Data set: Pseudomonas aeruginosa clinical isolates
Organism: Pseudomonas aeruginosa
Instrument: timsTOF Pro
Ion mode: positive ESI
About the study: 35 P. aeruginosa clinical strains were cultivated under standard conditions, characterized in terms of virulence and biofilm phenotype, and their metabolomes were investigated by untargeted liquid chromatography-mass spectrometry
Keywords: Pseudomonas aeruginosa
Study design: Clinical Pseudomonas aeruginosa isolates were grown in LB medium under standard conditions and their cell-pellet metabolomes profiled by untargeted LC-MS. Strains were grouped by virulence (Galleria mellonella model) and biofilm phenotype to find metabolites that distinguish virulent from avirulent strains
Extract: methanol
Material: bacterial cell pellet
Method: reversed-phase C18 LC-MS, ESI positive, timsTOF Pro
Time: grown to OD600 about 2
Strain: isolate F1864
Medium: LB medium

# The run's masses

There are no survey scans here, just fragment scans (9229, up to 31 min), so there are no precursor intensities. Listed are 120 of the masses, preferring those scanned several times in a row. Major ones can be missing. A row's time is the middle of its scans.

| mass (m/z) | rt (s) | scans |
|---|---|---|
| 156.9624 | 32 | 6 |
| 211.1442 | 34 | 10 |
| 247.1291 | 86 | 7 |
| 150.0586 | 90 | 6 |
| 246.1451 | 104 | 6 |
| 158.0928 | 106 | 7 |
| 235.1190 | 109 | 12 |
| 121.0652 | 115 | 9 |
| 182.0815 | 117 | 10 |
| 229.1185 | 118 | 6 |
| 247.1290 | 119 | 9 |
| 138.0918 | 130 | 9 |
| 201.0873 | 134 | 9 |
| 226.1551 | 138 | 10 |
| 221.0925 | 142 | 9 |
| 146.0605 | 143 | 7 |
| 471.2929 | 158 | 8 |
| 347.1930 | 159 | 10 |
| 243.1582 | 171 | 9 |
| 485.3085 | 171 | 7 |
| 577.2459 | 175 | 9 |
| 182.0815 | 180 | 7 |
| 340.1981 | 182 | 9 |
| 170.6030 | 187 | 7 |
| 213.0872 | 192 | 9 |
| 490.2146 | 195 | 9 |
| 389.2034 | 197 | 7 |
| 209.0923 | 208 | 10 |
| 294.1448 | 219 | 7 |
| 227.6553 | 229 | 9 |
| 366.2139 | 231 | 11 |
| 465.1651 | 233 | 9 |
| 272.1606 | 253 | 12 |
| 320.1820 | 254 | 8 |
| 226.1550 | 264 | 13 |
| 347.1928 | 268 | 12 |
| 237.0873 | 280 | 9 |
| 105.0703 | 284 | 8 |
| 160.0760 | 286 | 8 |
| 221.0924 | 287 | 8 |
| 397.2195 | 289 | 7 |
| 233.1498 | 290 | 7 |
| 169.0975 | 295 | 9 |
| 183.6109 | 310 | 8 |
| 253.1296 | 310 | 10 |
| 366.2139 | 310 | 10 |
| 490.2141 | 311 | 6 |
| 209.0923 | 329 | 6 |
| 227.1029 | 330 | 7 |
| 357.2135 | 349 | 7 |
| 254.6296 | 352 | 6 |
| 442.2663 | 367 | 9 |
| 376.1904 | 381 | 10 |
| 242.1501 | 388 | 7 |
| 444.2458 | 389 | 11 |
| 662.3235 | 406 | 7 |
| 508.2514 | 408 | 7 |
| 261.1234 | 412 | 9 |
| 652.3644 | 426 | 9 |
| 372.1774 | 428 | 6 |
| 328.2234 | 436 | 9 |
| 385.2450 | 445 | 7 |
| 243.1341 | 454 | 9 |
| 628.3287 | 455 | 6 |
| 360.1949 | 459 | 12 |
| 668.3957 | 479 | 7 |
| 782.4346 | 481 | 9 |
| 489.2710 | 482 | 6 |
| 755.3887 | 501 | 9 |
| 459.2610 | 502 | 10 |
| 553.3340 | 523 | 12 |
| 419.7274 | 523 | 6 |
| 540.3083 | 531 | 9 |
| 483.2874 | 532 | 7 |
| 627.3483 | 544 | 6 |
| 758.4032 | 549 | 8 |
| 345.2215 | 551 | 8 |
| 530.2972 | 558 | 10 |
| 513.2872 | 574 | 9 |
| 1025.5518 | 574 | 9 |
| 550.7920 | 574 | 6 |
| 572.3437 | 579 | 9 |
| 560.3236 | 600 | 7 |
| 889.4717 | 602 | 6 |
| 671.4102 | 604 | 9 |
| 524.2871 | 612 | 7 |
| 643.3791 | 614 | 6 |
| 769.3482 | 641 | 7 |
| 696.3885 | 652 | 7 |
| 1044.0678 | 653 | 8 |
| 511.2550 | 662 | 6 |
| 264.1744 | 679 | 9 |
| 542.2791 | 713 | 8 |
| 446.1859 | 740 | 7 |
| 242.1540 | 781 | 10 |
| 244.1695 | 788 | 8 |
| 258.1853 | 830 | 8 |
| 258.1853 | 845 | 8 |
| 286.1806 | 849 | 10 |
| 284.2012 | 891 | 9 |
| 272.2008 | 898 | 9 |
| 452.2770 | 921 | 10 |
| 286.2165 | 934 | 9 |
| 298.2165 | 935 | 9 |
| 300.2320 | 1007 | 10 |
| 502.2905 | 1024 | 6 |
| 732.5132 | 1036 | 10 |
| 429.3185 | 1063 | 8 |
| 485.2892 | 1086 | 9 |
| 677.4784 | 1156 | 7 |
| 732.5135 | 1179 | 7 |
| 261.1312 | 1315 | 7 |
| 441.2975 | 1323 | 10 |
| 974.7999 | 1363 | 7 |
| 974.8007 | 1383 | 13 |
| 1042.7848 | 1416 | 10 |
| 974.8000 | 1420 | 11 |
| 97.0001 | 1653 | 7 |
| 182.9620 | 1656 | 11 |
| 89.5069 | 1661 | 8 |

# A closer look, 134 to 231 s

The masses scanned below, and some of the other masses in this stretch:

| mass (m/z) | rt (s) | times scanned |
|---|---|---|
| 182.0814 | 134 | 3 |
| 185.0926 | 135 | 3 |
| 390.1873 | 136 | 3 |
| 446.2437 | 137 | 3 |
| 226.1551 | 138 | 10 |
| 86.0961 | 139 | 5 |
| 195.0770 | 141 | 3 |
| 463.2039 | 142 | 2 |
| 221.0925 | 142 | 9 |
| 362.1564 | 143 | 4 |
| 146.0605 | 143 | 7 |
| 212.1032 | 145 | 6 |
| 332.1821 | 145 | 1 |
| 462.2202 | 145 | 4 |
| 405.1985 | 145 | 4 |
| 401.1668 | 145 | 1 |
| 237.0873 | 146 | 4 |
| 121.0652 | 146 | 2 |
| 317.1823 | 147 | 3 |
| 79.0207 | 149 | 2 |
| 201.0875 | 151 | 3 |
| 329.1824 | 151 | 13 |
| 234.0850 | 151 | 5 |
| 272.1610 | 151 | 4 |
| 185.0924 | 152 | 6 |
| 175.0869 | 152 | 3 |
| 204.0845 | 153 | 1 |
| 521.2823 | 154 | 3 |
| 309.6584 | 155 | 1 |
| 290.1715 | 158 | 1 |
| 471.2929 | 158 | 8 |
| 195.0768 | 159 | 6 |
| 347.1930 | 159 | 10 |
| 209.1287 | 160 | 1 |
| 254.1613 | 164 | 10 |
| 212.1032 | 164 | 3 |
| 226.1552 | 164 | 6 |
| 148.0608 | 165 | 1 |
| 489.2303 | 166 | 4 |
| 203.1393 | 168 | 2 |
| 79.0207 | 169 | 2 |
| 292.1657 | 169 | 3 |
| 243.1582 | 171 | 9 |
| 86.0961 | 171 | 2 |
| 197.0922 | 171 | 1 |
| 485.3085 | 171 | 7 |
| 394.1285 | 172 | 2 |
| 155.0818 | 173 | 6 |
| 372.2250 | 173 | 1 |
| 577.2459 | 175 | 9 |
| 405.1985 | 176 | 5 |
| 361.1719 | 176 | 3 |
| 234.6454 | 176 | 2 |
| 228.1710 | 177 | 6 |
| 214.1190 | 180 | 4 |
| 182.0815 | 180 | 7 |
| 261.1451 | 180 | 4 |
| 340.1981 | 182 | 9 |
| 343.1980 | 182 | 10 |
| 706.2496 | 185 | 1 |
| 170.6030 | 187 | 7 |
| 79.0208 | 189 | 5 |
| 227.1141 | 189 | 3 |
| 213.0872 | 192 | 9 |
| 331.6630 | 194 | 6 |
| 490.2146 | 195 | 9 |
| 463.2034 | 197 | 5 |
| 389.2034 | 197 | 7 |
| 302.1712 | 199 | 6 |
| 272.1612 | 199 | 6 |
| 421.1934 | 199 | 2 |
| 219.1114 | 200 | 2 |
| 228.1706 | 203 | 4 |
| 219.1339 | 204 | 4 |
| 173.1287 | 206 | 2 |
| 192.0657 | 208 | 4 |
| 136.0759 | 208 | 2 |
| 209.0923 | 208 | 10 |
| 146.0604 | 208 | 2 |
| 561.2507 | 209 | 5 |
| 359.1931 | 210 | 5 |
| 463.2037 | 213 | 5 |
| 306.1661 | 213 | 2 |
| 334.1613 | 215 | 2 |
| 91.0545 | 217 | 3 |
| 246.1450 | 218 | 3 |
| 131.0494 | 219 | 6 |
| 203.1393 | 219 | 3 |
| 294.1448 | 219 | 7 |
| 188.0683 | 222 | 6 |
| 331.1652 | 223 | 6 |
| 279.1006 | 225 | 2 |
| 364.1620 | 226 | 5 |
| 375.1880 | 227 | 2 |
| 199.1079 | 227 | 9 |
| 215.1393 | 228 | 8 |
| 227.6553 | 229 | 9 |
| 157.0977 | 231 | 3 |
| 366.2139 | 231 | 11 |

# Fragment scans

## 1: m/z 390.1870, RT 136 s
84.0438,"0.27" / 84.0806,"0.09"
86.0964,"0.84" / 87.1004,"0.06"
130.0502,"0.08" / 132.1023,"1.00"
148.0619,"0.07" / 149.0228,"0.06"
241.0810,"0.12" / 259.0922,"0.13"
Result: Ion C16H28N3O8+, likely [M+H]+ of C16H27N3O8; structure open.
Ranked candidates for C16H27N3O8 [M+H]+:
0.30 Glu-Glu-Ile, CCC(C)C(NC(=O)C(CCC(=O)O)NC(=O)C(N)CCC(=O)O)C(=O)O
0.10 Glu-Glu-Leu, CC(C)CC(NC(=O)C(CCC(=O)O)NC(=O)C(N)CCC(=O)O)C(=O)O
0.03 Glu-Ile-Glu, CCC(C)C(NC(=O)C(N)CCC(=O)O)C(=O)NC(CCC(=O)O)C(=O)O
0.57 other
Annotated peaks:
84.0438 C4H6NO+
84.0806 C5H10N+
86.0964 C5H12N+
130.0502 C5H8NO3+
132.1023 C6H14NO2+
149.0228 C8H5O3+
259.0922 C10H15N2O6+

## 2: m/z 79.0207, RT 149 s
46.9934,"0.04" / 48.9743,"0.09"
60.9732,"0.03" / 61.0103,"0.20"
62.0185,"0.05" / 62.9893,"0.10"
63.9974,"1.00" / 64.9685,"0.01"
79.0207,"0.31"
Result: Likely Dimethyl sulfoxide, C[S+](C)[O-] (C2H6OS, [M+H]+).
Ranked candidates for C2H6OS [M+H]+:
0.78 Dimethyl sulfoxide, C[S+](C)[O-]
0.22 other
Annotated peaks:
48.9743 HOS+
61.0103 C2H5S+
62.9893 CH3OS+
79.0207 precursor

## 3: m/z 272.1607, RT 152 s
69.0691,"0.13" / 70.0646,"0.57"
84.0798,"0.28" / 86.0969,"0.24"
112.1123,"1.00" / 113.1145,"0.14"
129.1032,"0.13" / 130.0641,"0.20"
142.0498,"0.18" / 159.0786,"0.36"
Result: Tentative composition C12H22N3O4+.
Annotated peaks:
69.0691 C5H9+
70.0646 C4H8N+
86.0969 C5H12N+
112.1123 C7H14N+
129.1032 C6H13N2O+
142.0498 C6H8NO3+
159.0786 C9H9N3+•

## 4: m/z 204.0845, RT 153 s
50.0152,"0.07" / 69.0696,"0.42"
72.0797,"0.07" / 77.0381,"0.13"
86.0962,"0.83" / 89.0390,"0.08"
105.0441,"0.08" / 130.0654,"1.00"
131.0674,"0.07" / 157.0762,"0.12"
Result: Tentative composition C11H11N2O2+. The selected precursor is its M+1 isotope peak.

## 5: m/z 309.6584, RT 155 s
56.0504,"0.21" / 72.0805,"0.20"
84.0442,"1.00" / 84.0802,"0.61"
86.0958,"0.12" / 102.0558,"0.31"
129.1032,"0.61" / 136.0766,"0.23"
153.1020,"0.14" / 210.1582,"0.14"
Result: By mass alone: 102.0558 C4H8NO2+, 86.0958 C5H12N+, 84.0802 C5H10N+, 84.0442 C4H6NO+, 72.0805 C4H10N+, 56.0504 C3H6N+. Possible markers: 84.0802 (lysine or pipecolate immonium), 84.0442 (glutamate or glutamine fragment). Formula: undetermined. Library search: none.

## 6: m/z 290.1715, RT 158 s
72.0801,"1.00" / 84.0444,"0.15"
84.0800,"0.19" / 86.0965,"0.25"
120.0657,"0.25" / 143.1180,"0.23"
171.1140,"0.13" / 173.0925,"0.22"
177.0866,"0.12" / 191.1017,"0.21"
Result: Ion C12H24N3O5+, likely [M+H]+ of C12H23N3O5; structure open.
Ranked candidates for C12H23N3O5 [M+H]+:
0.06 Val-Thr-Ala, CC(NC(=O)C(NC(=O)C(N)C(C)C)C(C)O)C(=O)O
0.06 Val-Ala-Thr, CC(NC(=O)C(N)C(C)C)C(=O)NC(C(=O)O)C(C)O
0.06 Ala-Val-Thr, CC(N)C(=O)NC(C(=O)NC(C(=O)O)C(C)O)C(C)C
0.03 CC(NC(=O)C(N)C(C)C)C(=O)NC(CCO)C(=O)O (in silico)
0.79 other
Annotated peaks:
72.0801 C4H10N+
84.0444 C4H6NO+
84.0800 C5H10N+
86.0965 C5H12N+
120.0657 C4H10NO3+
143.1180 C7H15N2O+
171.1140 C8H15N2O2+
173.0925 C7H13N2O3+
177.0866 C6H13N2O4+

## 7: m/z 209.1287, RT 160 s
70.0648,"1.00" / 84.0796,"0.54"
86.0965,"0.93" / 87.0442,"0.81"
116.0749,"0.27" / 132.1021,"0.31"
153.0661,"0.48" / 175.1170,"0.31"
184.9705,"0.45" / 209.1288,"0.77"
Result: Ion formula C11H17N2O2+; adduct and structure open.

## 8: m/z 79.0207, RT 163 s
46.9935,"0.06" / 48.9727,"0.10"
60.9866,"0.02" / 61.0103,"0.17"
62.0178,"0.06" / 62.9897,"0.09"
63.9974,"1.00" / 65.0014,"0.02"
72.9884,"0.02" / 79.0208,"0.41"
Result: Likely Dimethyl sulfoxide, C[S+](C)[O-] (C2H6OS, [M+H]+).
Ranked candidates for C2H6OS [M+H]+:
0.78 Dimethyl sulfoxide, C[S+](C)[O-]
0.22 other
Annotated peaks:
61.0103 C2H5S+
62.9897 CH3OS+
79.0208 precursor

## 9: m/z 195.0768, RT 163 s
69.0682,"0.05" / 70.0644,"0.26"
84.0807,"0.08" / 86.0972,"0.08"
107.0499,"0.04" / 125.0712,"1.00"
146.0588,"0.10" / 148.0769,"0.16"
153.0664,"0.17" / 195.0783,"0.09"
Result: Tentatively O=C(O)CC1NC(=O)C2CCCN2C1=O or a related isomer (C9H12N2O4, [M+H-H2O]+). This scan alone may not settle the call.
Annotated peaks:
70.0644 C4H8N+
125.0712 C6H9N2O+
153.0664 C7H9N2O2+
195.0783 precursor

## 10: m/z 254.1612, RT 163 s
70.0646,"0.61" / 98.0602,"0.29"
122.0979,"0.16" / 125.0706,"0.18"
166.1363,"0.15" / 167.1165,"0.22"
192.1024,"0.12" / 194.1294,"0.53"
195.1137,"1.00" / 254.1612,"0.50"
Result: Tentatively Verpacamide A, NC(N)=NCCCC1NC(=O)C2CCCN2C1=O or a related isomer (C11H19N5O2, [M+H]+). Likely class: Carboxylic acids and derivatives.
Annotated peaks:
70.0646 C4H8N+
98.0602 C5H8NO+
125.0706 C6H9N2O+
167.1165 C7H13N5+•
194.1294 C10H16N3O+
195.1137 C10H15N2O2+
254.1612 precursor

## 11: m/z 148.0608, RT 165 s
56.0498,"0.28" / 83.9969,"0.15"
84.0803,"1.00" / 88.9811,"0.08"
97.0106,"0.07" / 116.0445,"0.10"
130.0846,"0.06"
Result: Ion formula C5H10NO4+; adduct and structure open.

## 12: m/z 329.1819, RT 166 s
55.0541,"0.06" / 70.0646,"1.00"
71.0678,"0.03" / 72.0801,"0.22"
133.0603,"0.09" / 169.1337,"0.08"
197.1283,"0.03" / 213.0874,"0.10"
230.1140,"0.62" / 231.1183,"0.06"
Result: Tentatively Val-Pro-Asn, CC(C)C(N)C(=O)N1CCCC1C(=O)NC(CC(N)=O)C(=O)O or a related isomer (C14H24N4O5, [M+H]+).
Annotated peaks:
55.0541 C4H7+
70.0646 C4H8N+
72.0801 C4H10N+
133.0603 C4H9N2O3+
169.1337 C9H17N2O+
213.0874 C9H13N2O4+
230.1140 C9H16N3O4+

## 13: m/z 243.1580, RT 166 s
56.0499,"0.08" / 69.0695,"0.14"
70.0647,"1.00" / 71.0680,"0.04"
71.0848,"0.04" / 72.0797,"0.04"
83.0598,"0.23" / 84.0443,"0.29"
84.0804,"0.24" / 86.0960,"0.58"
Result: By mass alone: 86.0960 C5H12N+, 84.0804 C5H10N+, 83.0598 C4H7N2+, 70.0647 C4H8N+, 69.0695 C5H9+, 56.0499 C3H6N+. Possible markers: 86.0960 (leucine or isoleucine immonium), 84.0804 (lysine or pipecolate immonium), 70.0647 (proline immonium). Formula: undetermined. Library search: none.

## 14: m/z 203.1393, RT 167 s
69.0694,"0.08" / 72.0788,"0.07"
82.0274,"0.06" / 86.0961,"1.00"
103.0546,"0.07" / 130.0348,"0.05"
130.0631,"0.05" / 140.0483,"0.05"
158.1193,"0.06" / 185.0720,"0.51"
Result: Ion C9H19N2O3+, likely [M+H]+ of C9H18N2O3; structure open. Likely class: Carboxylic acids and derivatives.
Ranked candidates for C9H18N2O3 [M+H]+:
0.14 Leu-ala, CC(C)CC(N)C(=O)NC(C)C(=O)O
0.05 Ala-Ile, CCC(C)C(NC(=O)C(C)N)C(=O)O
0.05 H-ile-ala-oh, CCC(C)C(N)C(=O)NC(C)C(=O)O
0.76 other
Annotated peaks:
69.0694 C5H9+
86.0961 C5H12N+
103.0546 C8H7+

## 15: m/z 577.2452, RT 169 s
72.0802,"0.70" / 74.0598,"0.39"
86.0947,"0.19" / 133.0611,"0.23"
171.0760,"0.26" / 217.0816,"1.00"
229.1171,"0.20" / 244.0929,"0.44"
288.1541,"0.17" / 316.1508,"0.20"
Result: Ion C22H37N6O12+, likely [M+H]+ of C22H36N6O12; structure open.
Ranked candidates for C22H36N6O12 [M+H]+:
0.10 CC(C)C(NC(=O)C(CC(=O)O)NC(=O)C(N)C(C)O)C(=O)NC(CCC(=O)O)C(=O)NC(CC(N)=O)C(=O)O (in silico)
0.90 other
Annotated peaks:
72.0802 C4H10N+
74.0598 C3H8NO+
133.0611 C4H9N2O3+
171.0760 C7H11N2O3+
217.0816 C8H13N2O5+
229.1171 C8H15N5O3+•
244.0929 C9H14N3O5+
288.1541 C10H20N6O4+•
316.1508 C13H22N3O6+

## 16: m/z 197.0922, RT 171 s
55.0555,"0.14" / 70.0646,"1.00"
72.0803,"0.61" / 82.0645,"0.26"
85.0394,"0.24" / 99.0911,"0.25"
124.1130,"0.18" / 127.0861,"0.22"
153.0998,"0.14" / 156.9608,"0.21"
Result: Ion C9H13N2O3+, likely [M+H]+ of C9H12N2O3; structure open.
Annotated peaks:
70.0646 C4H8N+
72.0803 C4H10N+
82.0645 C5H8N+
85.0394 C3H5N2O+
99.0911 C5H11N2+
127.0861 C6H11N2O+

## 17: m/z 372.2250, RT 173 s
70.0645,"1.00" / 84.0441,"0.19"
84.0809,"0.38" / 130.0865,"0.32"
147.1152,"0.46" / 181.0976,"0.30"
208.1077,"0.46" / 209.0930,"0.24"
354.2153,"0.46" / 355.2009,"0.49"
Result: Ion C16H30N5O5+, likely [M+H]+ of C16H29N5O5; structure open.
Ranked candidates for C16H29N5O5 [M+H]+:
0.14 prolylglutaminyllysine, NCCCCC(NC(=O)C(CCC(N)=O)NC(=O)C1CCCN1)C(=O)O
0.03 Pro-Lys-Gln, NCCCCC(NC(=O)C1CCCN1)C(=O)NC(CCC(N)=O)C(=O)O
0.83 other
Annotated peaks:
70.0645 C4H8N+
84.0441 C4H6NO+
84.0809 C5H10N+
130.0865 C6H12NO2+
181.0976 C9H13N2O2+
208.1077 C10H14N3O2+
209.0930 C10H13N2O3+
354.2153 C16H28N5O4+

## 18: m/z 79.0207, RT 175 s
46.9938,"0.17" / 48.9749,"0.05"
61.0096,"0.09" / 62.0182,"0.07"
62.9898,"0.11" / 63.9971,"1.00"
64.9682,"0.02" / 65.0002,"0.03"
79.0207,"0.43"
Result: Likely Dimethyl sulfoxide, C[S+](C)[O-] (C2H6OS, [M+H]+).
Ranked candidates for C2H6OS [M+H]+:
0.78 Dimethyl sulfoxide, C[S+](C)[O-]
0.22 other
Annotated peaks:
48.9749 HOS+
62.9898 CH3OS+
79.0207 precursor

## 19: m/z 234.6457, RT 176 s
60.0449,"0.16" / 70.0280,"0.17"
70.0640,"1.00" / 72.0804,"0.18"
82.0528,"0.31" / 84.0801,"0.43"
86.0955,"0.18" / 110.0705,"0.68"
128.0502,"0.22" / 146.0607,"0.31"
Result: Formula: undetermined. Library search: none.

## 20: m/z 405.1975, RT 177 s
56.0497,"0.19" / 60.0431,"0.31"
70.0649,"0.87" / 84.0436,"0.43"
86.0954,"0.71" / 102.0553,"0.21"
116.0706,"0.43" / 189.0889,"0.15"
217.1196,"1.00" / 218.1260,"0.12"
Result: Tentative composition C16H29N4O8+.
Annotated peaks:
56.0497 C3H6N+
70.0649 C4H8N+
102.0553 C4H8NO2+
116.0706 C5H10NO2+
217.1196 C9H17N2O4+

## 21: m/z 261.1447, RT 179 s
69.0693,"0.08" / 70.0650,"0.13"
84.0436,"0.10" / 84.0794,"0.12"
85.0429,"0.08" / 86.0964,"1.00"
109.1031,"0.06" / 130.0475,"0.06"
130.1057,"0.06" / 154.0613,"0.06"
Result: Ion C11H21N2O5+, likely [M+H]+ of C11H20N2O5; structure open. Likely class: Carboxylic acids and derivatives.
Annotated peaks:
69.0693 C5H9+
70.0650 C4H8N+
84.0436 C4H6NO+
86.0964 C5H12N+

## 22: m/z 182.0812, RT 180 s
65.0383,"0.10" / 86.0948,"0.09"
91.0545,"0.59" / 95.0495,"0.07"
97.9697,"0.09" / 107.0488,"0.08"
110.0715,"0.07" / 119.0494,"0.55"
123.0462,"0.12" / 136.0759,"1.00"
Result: [M+H]+ of C9H11NO3; probably Tyrosine, NC(Cc1ccc(O)cc1)C(=O)O or a near isomer. Likely class: Carboxylic acids and derivatives.
Ranked candidates for C9H11NO3 [M+H]+:
0.43 Tyrosine, NC(Cc1ccc(O)cc1)C(=O)O
0.57 other
Annotated peaks:
65.0383 C5H5+
91.0545 C7H7+
95.0495 C6H7O+
107.0488 C7H7O+
119.0494 C8H7O+
136.0759 C8H10NO+

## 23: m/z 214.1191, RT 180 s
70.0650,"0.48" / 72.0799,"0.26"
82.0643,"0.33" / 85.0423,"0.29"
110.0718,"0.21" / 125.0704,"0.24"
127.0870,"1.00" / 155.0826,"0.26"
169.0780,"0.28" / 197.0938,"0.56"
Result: Ion C9H16N3O3+, likely [M+H]+ of C9H15N3O3; structure open. Likely class: Carboxylic acids and derivatives. This scan alone may not settle the call.
Ranked candidates for C9H15N3O3 [M+H]+:
0.17 2-[(2S,5S)-3,6-dioxo-5-propan-2-ylpiperazin-2-yl]acetamide, CC(C)C1NC(=O)C(CC(N)=O)NC1=O (in silico)
0.83 other
Annotated peaks:
70.0650 C4H8N+
72.0799 C4H10N+
82.0643 C5H8N+
110.0718 C5H8N3+
125.0704 C6H9N2O+
127.0870 C6H11N2O+
155.0826 C7H11N2O2+

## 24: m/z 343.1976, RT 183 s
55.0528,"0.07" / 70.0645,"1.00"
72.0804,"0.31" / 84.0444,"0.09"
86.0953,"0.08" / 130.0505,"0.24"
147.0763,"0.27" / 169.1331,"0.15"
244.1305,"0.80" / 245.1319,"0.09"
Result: Tentatively Val-Pro-Gln, CC(C)C(N)C(=O)N1CCCC1C(=O)NC(CCC(N)=O)C(=O)O or a related isomer (C15H26N4O5, [M+H]+). Likely class: Carboxylic acids and derivatives.
Annotated peaks:
70.0645 C4H8N+
72.0804 C4H10N+
84.0444 C4H6NO+
130.0505 C5H8NO3+
147.0763 C5H11N2O3+
169.1331 C9H17N2O+
244.1305 C10H18N3O4+

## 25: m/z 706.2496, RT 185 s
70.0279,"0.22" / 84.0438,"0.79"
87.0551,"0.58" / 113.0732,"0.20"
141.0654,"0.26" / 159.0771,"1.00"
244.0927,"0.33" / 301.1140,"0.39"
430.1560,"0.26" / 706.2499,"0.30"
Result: By mass alone: 159.0771 C6H11N2O3+, 141.0654 C6H9N2O2+, 87.0551 C3H7N2O+, 84.0438 C4H6NO+. Possible markers: 84.0438 (glutamate or glutamine fragment). Formula: undetermined. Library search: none.

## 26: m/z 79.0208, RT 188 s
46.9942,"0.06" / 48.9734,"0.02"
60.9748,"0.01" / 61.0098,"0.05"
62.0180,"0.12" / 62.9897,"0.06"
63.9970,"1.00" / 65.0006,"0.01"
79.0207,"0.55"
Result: Likely Dimethyl sulfoxide, C[S+](C)[O-] (C2H6OS, [M+H]+).
Ranked candidates for C2H6OS [M+H]+:
0.78 Dimethyl sulfoxide, C[S+](C)[O-]
0.22 other
Annotated peaks:
46.9942 CH3S+
61.0098 C2H5S+
62.9897 CH3OS+
79.0207 precursor

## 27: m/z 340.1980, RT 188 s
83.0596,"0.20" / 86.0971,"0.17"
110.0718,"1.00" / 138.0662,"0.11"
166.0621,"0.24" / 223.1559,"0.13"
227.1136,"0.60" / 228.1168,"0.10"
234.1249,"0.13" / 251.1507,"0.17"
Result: Tentatively CCC(C)C(N)C(=O)NC(Cc1cnc[nH]1)C(=O)NC(C)C(=O)O or a related isomer (C15H25N5O4, [M+H]+). Likely class: Polypeptides.
Ranked candidates for C15H25N5O4 [M+H]+:
0.46 CCC(C)C(N)C(=O)NC(Cc1cnc[nH]1)C(=O)NC(C)C(=O)O
0.04 CC(C)CC(N)C(=O)NC(Cc1cnc[nH]1)C(=O)NC(C)C(=O)O
0.50 other
Annotated peaks:
83.0596 C4H7N2+
86.0971 C5H12N+
110.0718 C5H8N3+
138.0662 C6H8N3O+
166.0621 C7H8N3O2+
223.1559 C11H19N4O+
227.1136 C9H15N4O3+
234.1249 C12H16N3O2+
251.1507 C12H19N4O2+

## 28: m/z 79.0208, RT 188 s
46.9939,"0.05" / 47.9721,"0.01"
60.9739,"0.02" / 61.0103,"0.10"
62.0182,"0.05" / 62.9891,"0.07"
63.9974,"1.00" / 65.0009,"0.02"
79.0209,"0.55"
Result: Likely Dimethyl sulfoxide, C[S+](C)[O-] (C2H6OS, [M+H]+).
Ranked candidates for C2H6OS [M+H]+:
0.78 Dimethyl sulfoxide, C[S+](C)[O-]
0.22 other
Annotated peaks:
61.0103 C2H5S+
62.9891 CH3OS+
79.0209 precursor

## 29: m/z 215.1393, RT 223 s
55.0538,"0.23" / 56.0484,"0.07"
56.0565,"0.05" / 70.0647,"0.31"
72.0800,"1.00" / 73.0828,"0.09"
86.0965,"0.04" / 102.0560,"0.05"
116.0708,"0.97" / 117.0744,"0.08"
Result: Tentatively Valylproline, CC(C)C(N)C(=O)N1CCCC1C(=O)O or a related isomer (C10H18N2O3, [M+H]+). Likely class: Carboxylic acids and derivatives. This scan alone may not settle the call.
Annotated peaks:
55.0538 C4H7+
70.0647 C4H8N+
72.0800 C4H10N+
102.0560 C4H8NO2+
116.0708 C5H10NO2+

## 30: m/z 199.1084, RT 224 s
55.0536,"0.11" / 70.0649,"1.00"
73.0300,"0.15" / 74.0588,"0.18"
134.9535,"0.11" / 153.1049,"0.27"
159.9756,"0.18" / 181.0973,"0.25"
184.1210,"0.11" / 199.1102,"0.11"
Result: Tentative composition C9H15N2O3+.
Annotated peaks:
55.0536 C4H7+
70.0649 C4H8N+
181.0973 C9H13N2O2+
199.1102 precursor

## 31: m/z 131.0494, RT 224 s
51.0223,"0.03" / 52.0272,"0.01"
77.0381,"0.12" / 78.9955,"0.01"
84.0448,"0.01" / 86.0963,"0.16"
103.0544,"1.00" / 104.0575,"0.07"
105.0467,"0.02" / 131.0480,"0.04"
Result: Precursor loses CO to 103.0544. By mass alone: 103.0544 C8H7+, 77.0381 C6H5+. Formula: undetermined. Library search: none.

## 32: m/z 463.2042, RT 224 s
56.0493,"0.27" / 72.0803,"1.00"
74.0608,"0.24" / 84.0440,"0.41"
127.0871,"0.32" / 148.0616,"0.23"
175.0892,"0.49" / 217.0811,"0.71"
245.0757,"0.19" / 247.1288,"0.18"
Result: Tentative composition C18H31N4O10+.
Annotated peaks:
56.0493 C3H6N+
72.0803 C4H10N+
74.0608 C3H8NO+
84.0440 C4H6NO+
127.0871 C6H11N2O+
148.0616 C5H10NO4+
247.1288 C10H19N2O5+

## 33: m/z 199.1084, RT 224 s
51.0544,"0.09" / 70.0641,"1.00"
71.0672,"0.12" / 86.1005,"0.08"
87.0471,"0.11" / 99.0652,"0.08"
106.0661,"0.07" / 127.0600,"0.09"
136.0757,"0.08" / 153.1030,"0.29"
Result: Ion C9H15N2O3+, likely [M+H]+ of C9H14N2O3; structure open.

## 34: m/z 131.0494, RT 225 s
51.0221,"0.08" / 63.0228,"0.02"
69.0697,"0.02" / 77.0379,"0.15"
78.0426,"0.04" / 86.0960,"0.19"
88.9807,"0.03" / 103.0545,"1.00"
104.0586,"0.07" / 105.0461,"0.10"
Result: Precursor loses CO to 103.0545. By mass alone: 103.0545 C8H7+, 77.0379 C6H5+. Formula: undetermined. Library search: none.

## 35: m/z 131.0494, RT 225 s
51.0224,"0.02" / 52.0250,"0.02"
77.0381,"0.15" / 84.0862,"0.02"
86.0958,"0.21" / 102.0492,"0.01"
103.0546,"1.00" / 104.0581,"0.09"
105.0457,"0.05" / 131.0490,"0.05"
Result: Precursor loses CO to 103.0546. By mass alone: 103.0546 C8H7+, 77.0381 C6H5+. Formula: undetermined. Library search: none.

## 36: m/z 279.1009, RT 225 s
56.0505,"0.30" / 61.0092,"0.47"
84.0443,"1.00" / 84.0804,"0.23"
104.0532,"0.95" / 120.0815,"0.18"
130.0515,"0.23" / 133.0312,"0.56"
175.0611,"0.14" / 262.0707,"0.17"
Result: [M+H]+ of C10H18N2O5S; probably gamma-Glutamylmethionine, CSCCC(NC(=O)CCC(N)C(=O)O)C(=O)O or a near isomer. Likely class: Carboxylic acids and derivatives.
Ranked candidates for C10H18N2O5S [M+H]+:
0.46 gamma-Glutamylmethionine, CSCCC(NC(=O)CCC(N)C(=O)O)C(=O)O
0.06 Met-Glu, CSCCC(N)C(=O)NC(CCC(=O)O)C(=O)O
0.48 other
Annotated peaks:
56.0505 C3H6N+
84.0443 C4H6NO+
84.0804 C5H10N+
104.0532 C4H10NS+
120.0815 C8H10N+
133.0312 C5H9O2S+
175.0611 C7H11O5+

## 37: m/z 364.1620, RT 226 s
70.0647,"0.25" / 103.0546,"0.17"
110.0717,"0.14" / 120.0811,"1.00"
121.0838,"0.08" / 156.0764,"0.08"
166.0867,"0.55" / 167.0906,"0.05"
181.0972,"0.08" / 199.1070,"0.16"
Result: Ion C16H22N5O5+, likely [M+H]+ of C16H21N5O5; structure open. This scan alone may not settle the call.
Ranked candidates for C16H21N5O5 [M+H]+:
0.08 O=C1CCC(C(=O)N2CCCC2C(=O)NC(Cc2cnc[nH]2)C(=O)O)N1 (in silico)
0.05 C=C(NC(C)=O)C(=O)N1CCCC1C(=O)NC(Cc1cnc[nH]1)C(=O)O (in silico)
0.87 other
Annotated peaks:
70.0647 C4H8N+
103.0546 C8H7+
110.0717 C5H8N3+
120.0811 C8H10N+
156.0764 C6H10N3O2+
166.0867 C9H12NO2+
181.0972 C9H13N2O2+
199.1070 C7H13N5O2+•

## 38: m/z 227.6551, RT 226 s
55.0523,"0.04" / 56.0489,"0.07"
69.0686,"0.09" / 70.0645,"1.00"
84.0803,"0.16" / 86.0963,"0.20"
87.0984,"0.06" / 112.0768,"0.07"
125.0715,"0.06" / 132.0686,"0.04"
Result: Formula: undetermined. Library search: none.

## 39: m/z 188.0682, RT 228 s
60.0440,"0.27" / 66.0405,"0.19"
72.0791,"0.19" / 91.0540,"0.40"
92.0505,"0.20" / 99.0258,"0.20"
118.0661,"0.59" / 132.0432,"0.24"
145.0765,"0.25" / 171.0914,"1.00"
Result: Tentative composition C9H11NNaO2+. This scan alone may not settle the call.

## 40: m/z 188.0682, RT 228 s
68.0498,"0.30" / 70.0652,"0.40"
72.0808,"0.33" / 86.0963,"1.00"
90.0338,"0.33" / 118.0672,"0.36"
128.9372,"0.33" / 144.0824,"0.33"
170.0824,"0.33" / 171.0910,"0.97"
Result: Tentative composition C9H11NNaO2+. This scan alone may not settle the call.

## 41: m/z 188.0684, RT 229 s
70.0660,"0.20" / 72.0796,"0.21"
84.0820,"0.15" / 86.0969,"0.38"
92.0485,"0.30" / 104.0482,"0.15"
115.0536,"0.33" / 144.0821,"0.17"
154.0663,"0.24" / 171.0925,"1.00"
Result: Tentative composition C9H11NNaO2+. This scan alone may not settle the call.

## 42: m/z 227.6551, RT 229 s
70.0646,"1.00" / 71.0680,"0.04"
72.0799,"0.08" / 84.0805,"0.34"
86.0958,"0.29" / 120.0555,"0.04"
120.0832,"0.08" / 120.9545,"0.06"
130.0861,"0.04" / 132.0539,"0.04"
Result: Formula: undetermined. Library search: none.

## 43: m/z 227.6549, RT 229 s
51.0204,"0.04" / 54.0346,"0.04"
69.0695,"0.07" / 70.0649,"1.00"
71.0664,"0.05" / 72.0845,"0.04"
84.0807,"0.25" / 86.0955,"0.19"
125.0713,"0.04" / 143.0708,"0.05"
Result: Formula: undetermined. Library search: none.

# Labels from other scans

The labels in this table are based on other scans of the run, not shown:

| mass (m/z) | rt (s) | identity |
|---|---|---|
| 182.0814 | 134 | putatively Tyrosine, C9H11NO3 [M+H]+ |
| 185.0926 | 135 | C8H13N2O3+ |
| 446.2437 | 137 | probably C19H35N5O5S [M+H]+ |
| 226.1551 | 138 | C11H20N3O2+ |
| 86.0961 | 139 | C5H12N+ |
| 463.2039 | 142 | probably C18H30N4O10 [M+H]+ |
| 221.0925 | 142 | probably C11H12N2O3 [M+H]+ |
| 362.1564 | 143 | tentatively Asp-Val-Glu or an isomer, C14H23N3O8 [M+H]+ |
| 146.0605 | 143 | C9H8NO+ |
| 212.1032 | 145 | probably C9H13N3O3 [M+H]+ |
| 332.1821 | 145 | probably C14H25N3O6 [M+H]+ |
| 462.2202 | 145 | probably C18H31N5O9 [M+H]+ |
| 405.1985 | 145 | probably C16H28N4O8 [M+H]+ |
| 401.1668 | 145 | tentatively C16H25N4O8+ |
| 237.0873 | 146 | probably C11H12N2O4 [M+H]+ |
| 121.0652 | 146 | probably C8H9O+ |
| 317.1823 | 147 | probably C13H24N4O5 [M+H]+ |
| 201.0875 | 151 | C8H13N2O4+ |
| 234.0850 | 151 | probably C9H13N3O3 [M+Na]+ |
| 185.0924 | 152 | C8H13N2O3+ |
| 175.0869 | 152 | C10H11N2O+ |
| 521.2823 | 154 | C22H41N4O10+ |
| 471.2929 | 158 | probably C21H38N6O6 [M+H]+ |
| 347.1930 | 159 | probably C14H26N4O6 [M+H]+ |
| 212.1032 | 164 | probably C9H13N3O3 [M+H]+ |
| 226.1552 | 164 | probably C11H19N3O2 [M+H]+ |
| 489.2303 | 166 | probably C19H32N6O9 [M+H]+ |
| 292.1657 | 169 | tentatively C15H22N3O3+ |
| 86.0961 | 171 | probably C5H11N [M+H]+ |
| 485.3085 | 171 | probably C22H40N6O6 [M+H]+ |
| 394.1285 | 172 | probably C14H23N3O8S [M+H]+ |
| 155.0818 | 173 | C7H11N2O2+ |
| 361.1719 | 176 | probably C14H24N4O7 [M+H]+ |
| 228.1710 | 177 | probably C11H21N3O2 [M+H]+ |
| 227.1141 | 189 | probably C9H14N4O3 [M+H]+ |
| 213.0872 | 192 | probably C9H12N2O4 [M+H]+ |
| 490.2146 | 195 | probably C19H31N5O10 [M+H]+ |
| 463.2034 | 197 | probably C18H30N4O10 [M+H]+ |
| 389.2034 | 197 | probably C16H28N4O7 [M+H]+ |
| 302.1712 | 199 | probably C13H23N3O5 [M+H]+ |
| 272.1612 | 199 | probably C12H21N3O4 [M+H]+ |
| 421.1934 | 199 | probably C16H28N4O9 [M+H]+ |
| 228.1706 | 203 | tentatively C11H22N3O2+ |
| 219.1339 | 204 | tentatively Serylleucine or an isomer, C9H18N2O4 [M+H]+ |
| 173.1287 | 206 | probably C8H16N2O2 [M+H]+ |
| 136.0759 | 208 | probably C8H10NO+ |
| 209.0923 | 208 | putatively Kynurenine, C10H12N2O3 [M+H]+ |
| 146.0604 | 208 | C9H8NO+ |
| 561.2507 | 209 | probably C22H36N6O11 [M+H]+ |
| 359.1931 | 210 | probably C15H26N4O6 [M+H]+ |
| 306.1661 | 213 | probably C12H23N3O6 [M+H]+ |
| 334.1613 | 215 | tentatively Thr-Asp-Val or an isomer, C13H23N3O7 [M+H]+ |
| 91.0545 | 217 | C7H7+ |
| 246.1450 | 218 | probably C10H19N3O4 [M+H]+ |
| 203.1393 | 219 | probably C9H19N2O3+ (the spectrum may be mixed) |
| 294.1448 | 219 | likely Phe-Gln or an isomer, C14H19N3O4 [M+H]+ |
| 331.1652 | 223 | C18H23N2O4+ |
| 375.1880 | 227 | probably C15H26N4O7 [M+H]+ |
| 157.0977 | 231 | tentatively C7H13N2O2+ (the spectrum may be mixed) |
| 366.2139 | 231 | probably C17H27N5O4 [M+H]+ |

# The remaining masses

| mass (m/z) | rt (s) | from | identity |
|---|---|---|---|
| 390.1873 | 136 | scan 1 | probably C16H27N3O8 [M+H]+ |
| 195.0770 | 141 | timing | probably [M+H-NH3]+ of the molecule that gives 212.1032 (C9H13N3O3) |
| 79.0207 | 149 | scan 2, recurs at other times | likely Dimethyl sulfoxide, C2H6OS [M+H]+, usually a lab contaminant (perhaps background, or a peak's tail) |
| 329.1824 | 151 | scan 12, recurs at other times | tentatively Val-Pro-Asn or an isomer, C14H24N4O5 [M+H]+ (perhaps background, or a peak's tail) |
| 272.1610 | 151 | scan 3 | tentatively C12H22N3O4+ |
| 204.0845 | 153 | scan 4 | perhaps an isotope peak of C11H11N2O2+ |
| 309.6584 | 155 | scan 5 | no label |
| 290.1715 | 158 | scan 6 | probably C12H23N3O5 [M+H]+ |
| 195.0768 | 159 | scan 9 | tentatively O=C(O)CC1NC(=O)C2CCCN2C1=O or an isomer, C9H12N2O4 [M+H-H2O]+ |
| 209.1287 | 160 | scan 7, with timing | probably [M+H-NH3]+ of the molecule that gives 226.1552 (C11H19N3O2) |
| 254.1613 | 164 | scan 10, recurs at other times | tentatively Verpacamide A or an isomer, C11H19N5O2 [M+H]+ (perhaps background, or a peak's tail) |
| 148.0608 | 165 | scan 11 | probably C5H10NO4+ |
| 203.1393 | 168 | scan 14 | probably C9H18N2O3 [M+H]+ |
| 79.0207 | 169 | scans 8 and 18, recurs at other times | likely Dimethyl sulfoxide, C2H6OS [M+H]+, usually a lab contaminant (perhaps background, or a peak's tail) |
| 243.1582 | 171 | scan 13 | no label |
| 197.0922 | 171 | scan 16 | probably C9H12N2O3 [M+H]+ |
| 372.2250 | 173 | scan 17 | probably C16H29N5O5 [M+H]+ |
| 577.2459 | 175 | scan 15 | probably C22H36N6O12 [M+H]+ |
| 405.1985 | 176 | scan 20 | tentatively C16H29N4O8+ |
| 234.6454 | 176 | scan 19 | no label |
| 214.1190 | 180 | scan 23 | probably C9H15N3O3 [M+H]+ |
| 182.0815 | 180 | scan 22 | likely Tyrosine or an isomer, C9H11NO3 [M+H]+ |
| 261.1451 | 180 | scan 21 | probably C11H20N2O5 [M+H]+ |
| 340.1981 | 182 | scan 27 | tentatively CCC(C)C(N)C(=O)NC(Cc1cnc[nH]1)C(=O)NC(C)C(=O)O or an isomer, C15H25N5O4 [M+H]+ |
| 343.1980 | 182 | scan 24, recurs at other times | tentatively Val-Pro-Gln or an isomer, C15H26N4O5 [M+H]+ (perhaps background, or a peak's tail) |
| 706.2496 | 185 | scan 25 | no label |
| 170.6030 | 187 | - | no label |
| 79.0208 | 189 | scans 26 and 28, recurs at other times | likely Dimethyl sulfoxide, C2H6OS [M+H]+, usually a lab contaminant (perhaps background, or a peak's tail) |
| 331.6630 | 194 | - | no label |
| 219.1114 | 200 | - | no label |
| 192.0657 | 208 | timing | probably [M+H-NH3]+ of the molecule that gives 209.0923 (putatively Kynurenine) |
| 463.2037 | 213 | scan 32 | tentatively C18H31N4O10+ |
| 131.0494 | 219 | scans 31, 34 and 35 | no label |
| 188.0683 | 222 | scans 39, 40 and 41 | tentatively C9H11NNaO2+ |
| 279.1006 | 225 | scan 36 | likely gamma-Glutamylmethionine or an isomer, C10H18N2O5S [M+H]+ |
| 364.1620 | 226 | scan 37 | probably C16H21N5O5 [M+H]+ |
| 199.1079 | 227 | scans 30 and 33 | probably C9H14N2O3 [M+H]+ |
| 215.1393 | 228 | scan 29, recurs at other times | tentatively Valylproline or an isomer, C10H18N2O3 [M+H]+ (perhaps background, or a peak's tail) |
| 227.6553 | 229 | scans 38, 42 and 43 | no label |

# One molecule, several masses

- At 145 s, 2 masses probably come from one molecule, C9H13N3O3: 212.1032 [M+H]+ and 195.0770 [M+H-NH3]+.
- At 164 s, 2 masses probably come from one molecule, C11H19N3O2: 226.1552 [M+H]+ and 209.1287 [M+H-NH3]+.
- At 208 s, 2 masses probably come from one molecule, putatively Kynurenine (C10H12N2O3): 209.0923 [M+H]+ and 192.0657 [M+H-NH3]+.